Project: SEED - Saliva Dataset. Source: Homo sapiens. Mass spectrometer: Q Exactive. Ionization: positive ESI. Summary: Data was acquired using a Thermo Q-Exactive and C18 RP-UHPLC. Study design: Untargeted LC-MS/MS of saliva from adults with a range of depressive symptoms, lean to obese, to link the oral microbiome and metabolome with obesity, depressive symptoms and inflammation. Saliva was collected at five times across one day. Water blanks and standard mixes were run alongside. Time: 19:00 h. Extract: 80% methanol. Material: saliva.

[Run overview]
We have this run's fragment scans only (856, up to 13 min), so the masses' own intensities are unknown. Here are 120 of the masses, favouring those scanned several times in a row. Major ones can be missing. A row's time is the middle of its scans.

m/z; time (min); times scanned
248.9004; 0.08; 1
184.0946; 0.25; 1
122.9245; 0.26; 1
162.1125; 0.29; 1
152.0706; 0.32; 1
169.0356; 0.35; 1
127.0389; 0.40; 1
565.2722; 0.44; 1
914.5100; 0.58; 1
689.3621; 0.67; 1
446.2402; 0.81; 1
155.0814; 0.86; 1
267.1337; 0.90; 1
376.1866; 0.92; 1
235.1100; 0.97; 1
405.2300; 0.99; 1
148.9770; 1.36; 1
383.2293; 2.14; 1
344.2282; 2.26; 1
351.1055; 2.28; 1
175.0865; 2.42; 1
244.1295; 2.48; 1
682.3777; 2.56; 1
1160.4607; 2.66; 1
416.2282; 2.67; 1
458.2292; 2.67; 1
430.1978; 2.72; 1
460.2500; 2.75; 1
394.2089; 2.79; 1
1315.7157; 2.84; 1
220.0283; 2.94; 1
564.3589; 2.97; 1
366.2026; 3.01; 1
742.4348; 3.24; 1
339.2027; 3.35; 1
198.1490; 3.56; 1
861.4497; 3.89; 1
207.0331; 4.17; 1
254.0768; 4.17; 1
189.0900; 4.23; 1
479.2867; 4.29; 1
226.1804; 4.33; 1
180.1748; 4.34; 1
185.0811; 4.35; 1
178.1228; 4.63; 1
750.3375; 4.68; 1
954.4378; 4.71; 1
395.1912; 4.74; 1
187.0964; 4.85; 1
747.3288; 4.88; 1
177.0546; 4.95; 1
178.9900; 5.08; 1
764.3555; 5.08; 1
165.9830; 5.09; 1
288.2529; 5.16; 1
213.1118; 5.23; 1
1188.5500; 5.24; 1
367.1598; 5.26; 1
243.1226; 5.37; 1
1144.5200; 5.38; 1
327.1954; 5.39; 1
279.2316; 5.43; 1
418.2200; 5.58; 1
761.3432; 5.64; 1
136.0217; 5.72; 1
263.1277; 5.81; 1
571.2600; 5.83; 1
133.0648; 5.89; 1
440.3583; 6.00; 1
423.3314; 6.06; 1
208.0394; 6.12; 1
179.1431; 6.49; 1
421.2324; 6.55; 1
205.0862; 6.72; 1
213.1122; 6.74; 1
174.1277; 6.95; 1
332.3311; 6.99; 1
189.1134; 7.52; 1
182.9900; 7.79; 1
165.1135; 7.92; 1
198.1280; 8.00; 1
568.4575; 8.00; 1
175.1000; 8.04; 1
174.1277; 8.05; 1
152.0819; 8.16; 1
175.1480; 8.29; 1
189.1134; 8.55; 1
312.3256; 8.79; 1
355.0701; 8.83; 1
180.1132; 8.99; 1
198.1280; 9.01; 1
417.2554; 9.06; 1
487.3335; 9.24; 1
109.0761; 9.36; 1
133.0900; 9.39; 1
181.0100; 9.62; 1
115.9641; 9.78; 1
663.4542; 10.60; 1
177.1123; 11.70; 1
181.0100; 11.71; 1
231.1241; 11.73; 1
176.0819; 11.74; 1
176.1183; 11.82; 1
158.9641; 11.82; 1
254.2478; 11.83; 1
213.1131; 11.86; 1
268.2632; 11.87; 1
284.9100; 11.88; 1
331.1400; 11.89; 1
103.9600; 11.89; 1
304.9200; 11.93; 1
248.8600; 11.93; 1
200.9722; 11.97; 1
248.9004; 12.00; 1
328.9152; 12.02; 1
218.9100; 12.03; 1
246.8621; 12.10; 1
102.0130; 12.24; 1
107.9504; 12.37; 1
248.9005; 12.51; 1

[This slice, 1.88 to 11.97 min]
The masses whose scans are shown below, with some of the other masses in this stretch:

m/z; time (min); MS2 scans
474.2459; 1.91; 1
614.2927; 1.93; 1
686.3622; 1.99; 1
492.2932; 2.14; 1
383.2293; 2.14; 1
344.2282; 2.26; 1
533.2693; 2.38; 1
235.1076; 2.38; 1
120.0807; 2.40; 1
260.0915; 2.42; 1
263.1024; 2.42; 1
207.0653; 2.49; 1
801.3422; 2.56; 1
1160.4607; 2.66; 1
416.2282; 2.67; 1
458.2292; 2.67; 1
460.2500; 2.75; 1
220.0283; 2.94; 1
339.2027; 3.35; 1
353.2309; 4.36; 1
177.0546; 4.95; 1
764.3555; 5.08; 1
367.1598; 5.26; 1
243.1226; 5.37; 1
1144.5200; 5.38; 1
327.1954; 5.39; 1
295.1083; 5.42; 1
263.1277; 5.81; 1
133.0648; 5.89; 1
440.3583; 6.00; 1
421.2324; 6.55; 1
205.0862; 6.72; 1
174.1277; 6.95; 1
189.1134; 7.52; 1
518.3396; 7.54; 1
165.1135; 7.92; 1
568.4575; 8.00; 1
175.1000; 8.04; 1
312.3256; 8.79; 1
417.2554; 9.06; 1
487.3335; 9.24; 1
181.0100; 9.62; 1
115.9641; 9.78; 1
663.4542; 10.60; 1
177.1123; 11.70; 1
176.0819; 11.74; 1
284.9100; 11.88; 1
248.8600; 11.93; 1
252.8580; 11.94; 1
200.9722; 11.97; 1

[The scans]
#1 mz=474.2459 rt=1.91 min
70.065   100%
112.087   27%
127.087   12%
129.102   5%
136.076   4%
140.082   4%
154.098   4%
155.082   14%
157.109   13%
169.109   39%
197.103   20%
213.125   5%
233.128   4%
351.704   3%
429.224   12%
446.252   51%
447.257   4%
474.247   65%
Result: Losses from the precursor: CO to 446.252, CH3NO to 429.224. Fragments with one fitting formula: 155.082 C7H11N2O2+, 127.087 C6H11N2O+, 112.087 C5H10N3+, 70.065 C4H8N+. Commonly read as 70.065 (proline immonium), though other structures fit.

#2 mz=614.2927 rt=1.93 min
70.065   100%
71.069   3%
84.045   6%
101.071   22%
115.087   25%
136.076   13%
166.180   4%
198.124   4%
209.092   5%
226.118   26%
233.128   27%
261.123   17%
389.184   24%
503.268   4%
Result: Fragments with one fitting formula: 115.087 C5H11N2O+, 101.071 C4H9N2O+, 84.045 C4H6NO+, 70.065 C4H8N+. Commonly read as 70.065 (proline immonium), though other structures fit. Tentative formulas, best first: C28H44N3O12+ 0.18.

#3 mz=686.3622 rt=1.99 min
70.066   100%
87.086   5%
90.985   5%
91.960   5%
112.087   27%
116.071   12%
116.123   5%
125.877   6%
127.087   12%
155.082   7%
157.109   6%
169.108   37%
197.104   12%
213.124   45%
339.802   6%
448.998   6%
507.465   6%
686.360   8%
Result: Fragments with one fitting formula: 169.108 C7H13N4O+, 157.109 C6H13N4O+, 155.082 C7H11N2O2+, 127.087 C6H11N2O+, 116.071 C5H10NO2+, 112.087 C5H10N3+, 70.066 C4H8N+. Commonly read as 70.066 (proline immonium), though other structures fit.

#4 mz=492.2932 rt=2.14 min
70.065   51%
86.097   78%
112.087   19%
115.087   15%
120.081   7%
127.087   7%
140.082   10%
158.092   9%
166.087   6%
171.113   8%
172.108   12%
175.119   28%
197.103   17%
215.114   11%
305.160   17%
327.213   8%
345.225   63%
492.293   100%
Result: Likely formula C23H37N7O5 ([M+H]+, ion C23H38N7O5+). Confidence 0.99. Likely class: Polypeptides.
Peaks: 70.065 = C4H8N+; 86.097 = C5H12N+; 112.087 = C5H10N3+; 115.087 = C5H11N2O+; 120.081 = C8H10N+; 127.087 = C6H11N2O+; 140.082 = C6H10N3O+; 158.092 = C6H12N3O2+; 166.087 = C9H12NO2+; 171.113 = C8H15N2O2+; 172.108 = C7H14N3O2+; 175.119 = C6H15N4O2+; 197.103 = C8H13N4O2+; 215.114 = C8H15N4O3+; 305.160 = C13H19N7O2+•; 327.213 = C14H27N6O3+; 345.225 = C14H29N6O4+; 492.293 = C23H38N7O5+ (precursor)
Structure candidates for C23H37N7O5 [M+H]+, most likely first: CCC(C)C(N)C(=O)NCC(=O)NC(CCCNC(=N)N)C(=O)NC(Cc1ccccc1)C(=O)O (in silico) (0.17); something else (0.83)

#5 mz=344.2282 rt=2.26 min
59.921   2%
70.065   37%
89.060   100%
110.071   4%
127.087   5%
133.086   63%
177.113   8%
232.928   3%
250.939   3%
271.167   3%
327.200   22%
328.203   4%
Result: Composition C14H34NO8+; not identified further. Confidence 1.00. Likely class: Organooxygen compounds.
Peaks: 89.060 = C4H9O2+; 133.086 = C6H13O3+; 177.113 = C8H17O4+; 327.200 = C14H31O8+

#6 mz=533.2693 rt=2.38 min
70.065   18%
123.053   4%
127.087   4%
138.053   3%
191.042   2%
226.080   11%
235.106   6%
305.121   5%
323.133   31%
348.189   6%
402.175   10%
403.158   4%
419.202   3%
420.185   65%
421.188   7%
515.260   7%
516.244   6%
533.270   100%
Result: Ion formula probably C23H38N6NaO7+. Confidence 0.51.
Peaks: 70.065 = C4H8N+; 123.053 = C4H8N2NaO+; 127.087 = C6H11N2O+; 138.053 = C5H9NNaO2+; 226.080 = C7H13N3NaO4+; 235.106 = C10H16N2NaO3+; 402.175 = C17H25N5NaO5+; 403.158 = C17H24N4NaO6+; 420.185 = C17H27N5NaO6+; 515.260 = C23H36N6NaO6+; 516.244 = C23H35N5NaO7+; 533.270 = C23H38N6NaO7+ (precursor)

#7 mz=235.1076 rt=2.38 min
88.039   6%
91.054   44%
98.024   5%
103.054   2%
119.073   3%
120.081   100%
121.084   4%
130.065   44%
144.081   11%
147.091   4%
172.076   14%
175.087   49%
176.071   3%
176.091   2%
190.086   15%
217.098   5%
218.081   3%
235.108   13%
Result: Composition C12H15N2O3+; not identified further. Confidence 0.99. Likely class: Carboxylic acids and derivatives.
Peaks: 88.039 = C3H6NO2+; 91.054 = C7H7+; 98.024 = C4H4NO2+; 120.081 = C8H10N+; 130.065 = C9H8N+; 144.081 = C10H10N+; 147.091 = C9H11N2+; 172.076 = C11H10NO+; 175.087 = C10H11N2O+; 190.086 = C11H12NO2+; 217.098 = C12H13N2O2+; 235.108 = C12H15N2O3+ (precursor)

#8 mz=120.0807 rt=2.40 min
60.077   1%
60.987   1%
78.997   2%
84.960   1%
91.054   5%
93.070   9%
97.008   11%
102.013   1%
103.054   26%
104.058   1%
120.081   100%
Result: Composition C8H10N+; not identified further. Confidence 1.00.
Peaks: 91.054 = C7H7+; 93.070 = C7H9+; 103.054 = C8H7+; 120.081 = C8H10N+ (precursor)

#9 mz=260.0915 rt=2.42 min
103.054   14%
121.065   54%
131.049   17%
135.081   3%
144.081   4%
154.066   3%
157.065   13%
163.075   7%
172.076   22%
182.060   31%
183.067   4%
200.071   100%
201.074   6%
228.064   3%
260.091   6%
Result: Likely formula C14H13NO4 ([M+H]+, ion C14H14NO4+). Confidence 0.97. Likely class: Carboxylic acids and derivatives.
Peaks: 103.054 = C8H7+; 121.065 = C8H9O+; 131.049 = C9H7O+; 157.065 = C11H9O+; 163.075 = C10H11O2+; 172.076 = C11H10NO+; 182.060 = C12H8NO+; 200.071 = C12H10NO2+; 260.091 = C14H14NO4+ (precursor)
Structure candidates for C14H13NO4 [M+H]+, most likely first: methyl 2-(2,5-dioxopyrrol-1-yl)-3-phenylpropanoate, COC(=O)C(Cc1ccccc1)N1C(=O)C=CC1=O (0.39); something else (0.61)

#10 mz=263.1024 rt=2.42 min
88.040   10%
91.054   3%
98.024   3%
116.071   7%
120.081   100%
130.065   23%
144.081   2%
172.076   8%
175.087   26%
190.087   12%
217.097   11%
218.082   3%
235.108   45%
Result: Composition C13H15N2O4+; not identified further. Confidence 1.00. Likely class: Carboxylic acids and derivatives.
Peaks: 88.040 = C3H6NO2+; 116.071 = C5H10NO2+; 120.081 = C8H10N+; 130.065 = C9H8N+; 172.076 = C11H10NO+; 175.087 = C10H11N2O+; 190.087 = C11H12NO2+; 217.097 = C12H13N2O2+; 235.108 = C12H15N2O3+

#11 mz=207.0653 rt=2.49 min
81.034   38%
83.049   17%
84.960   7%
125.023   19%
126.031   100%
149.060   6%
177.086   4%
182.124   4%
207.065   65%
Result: Composition C11H11O4+; not identified further. Confidence 0.95.
Peaks: 81.034 = C5H5O+; 83.049 = C5H7O+; 125.023 = C6H5O3+; 126.031 = C6H6O3+•; 149.060 = C9H9O2+; 207.065 = C11H11O4+ (precursor)

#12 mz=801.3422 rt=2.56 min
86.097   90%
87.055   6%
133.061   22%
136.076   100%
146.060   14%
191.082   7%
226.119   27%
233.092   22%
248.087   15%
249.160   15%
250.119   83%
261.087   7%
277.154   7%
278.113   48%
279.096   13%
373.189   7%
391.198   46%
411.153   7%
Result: Composition C36H49N8O13+; not identified further. Confidence 0.98. Likely class: Polypeptides.
Peaks: 86.097 = C5H12N+; 87.055 = C3H7N2O+; 133.061 = C4H9N2O3+; 136.076 = C8H10NO+; 146.060 = C9H8NO+; 191.082 = C10H11N2O2+; 226.119 = C10H16N3O3+; 233.092 = C12H13N2O3+; 248.087 = C8H14N3O6+; 249.160 = C14H21N2O2+; 250.119 = C12H16N3O3+; 261.087 = C13H13N2O4+; 277.154 = C15H21N2O3+; 278.113 = C13H16N3O4+; 279.096 = C9H11N8O3+

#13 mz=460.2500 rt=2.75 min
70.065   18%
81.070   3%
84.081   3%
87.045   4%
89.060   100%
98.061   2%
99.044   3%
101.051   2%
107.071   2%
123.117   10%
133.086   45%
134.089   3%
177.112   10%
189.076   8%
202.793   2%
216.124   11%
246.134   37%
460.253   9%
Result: Fragments with one fitting formula: 133.086 C6H13O3+, 123.117 C9H15+, 89.060 C4H9O2+, 70.065 C4H8N+. Commonly read as 133.086 (polyethylene glycol unit), 89.060 (polyethylene glycol unit), 70.065 (proline immonium), though other structures fit.

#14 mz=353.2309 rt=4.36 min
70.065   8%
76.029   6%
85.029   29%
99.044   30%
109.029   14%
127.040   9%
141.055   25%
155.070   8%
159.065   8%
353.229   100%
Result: Fragments with one fitting formula: 159.065 C7H11O4+, 141.055 C7H9O3+, 127.040 C6H7O3+, 109.029 C6H5O2+, 99.044 C5H7O2+, 85.029 C4H5O2+, 70.065 C4H8N+. Commonly read as 70.065 (proline immonium), though other structures fit.

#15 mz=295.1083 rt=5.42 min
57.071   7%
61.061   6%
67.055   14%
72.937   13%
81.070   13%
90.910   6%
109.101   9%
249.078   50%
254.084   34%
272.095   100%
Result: Likely iron adduct ion: FeC13H23N2O2+. Confidence 0.70.

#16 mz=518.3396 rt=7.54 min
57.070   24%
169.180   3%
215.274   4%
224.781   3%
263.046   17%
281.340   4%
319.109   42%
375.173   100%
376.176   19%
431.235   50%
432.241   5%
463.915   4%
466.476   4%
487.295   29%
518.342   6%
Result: Tentative formulas, best first: C30H49NO4P+ 0.81. If right, neutral C30H48NO4P, [M+H]+. If C30H49NO4P+: fragments: 487.295 C29H44O4P+, 431.235 C25H36O4P+, 375.173 C21H28O4P+, 319.109 C17H20O4P+, 263.046 C13H12O4P+, 57.070 C4H9+.

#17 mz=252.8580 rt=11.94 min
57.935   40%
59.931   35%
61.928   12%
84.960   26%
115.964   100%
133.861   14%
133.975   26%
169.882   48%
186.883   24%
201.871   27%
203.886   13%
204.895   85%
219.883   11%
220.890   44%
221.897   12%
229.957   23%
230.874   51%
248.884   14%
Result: Likely inorganic or metal-containing ion. Confidence 0.65.

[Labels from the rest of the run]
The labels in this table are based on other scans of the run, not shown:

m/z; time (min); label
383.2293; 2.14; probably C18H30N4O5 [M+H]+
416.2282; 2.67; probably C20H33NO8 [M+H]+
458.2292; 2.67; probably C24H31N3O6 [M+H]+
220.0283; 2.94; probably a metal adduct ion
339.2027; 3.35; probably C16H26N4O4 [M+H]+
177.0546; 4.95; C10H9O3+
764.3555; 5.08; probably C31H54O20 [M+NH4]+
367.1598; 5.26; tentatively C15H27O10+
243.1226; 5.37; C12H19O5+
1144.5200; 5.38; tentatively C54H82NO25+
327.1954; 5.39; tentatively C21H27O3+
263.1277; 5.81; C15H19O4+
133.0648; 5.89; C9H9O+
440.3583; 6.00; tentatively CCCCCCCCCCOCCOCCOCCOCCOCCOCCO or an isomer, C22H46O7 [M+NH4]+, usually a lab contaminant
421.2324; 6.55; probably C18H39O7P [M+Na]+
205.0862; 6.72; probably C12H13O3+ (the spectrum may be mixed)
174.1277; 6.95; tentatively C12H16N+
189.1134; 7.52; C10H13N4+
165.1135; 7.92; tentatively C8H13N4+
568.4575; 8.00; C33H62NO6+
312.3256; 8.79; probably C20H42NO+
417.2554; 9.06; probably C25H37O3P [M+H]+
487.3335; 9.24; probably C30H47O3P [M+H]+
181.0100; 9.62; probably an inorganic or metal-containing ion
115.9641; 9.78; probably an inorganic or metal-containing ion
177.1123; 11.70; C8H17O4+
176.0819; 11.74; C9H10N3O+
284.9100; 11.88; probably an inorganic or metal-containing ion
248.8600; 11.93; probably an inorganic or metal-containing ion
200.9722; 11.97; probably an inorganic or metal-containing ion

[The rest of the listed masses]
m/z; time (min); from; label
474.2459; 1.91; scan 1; unassigned
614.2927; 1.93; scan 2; unassigned
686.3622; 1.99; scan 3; unassigned
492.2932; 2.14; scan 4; probably C23H37N7O5 [M+H]+
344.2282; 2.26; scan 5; C14H34NO8+
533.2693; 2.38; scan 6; tentatively C23H38N6NaO7+
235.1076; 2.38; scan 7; C12H15N2O3+
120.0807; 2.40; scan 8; C8H10N+
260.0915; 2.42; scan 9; probably C14H13NO4 [M+H]+
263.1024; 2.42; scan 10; C13H15N2O4+
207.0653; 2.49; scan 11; C11H11O4+
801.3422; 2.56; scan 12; C36H49N8O13+
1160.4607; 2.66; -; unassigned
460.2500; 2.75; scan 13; unassigned
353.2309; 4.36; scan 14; unassigned
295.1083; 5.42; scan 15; probably an iron adduct ion
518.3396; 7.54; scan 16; unassigned
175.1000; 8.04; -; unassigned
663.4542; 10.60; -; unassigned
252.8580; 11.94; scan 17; probably an inorganic or metal-containing ion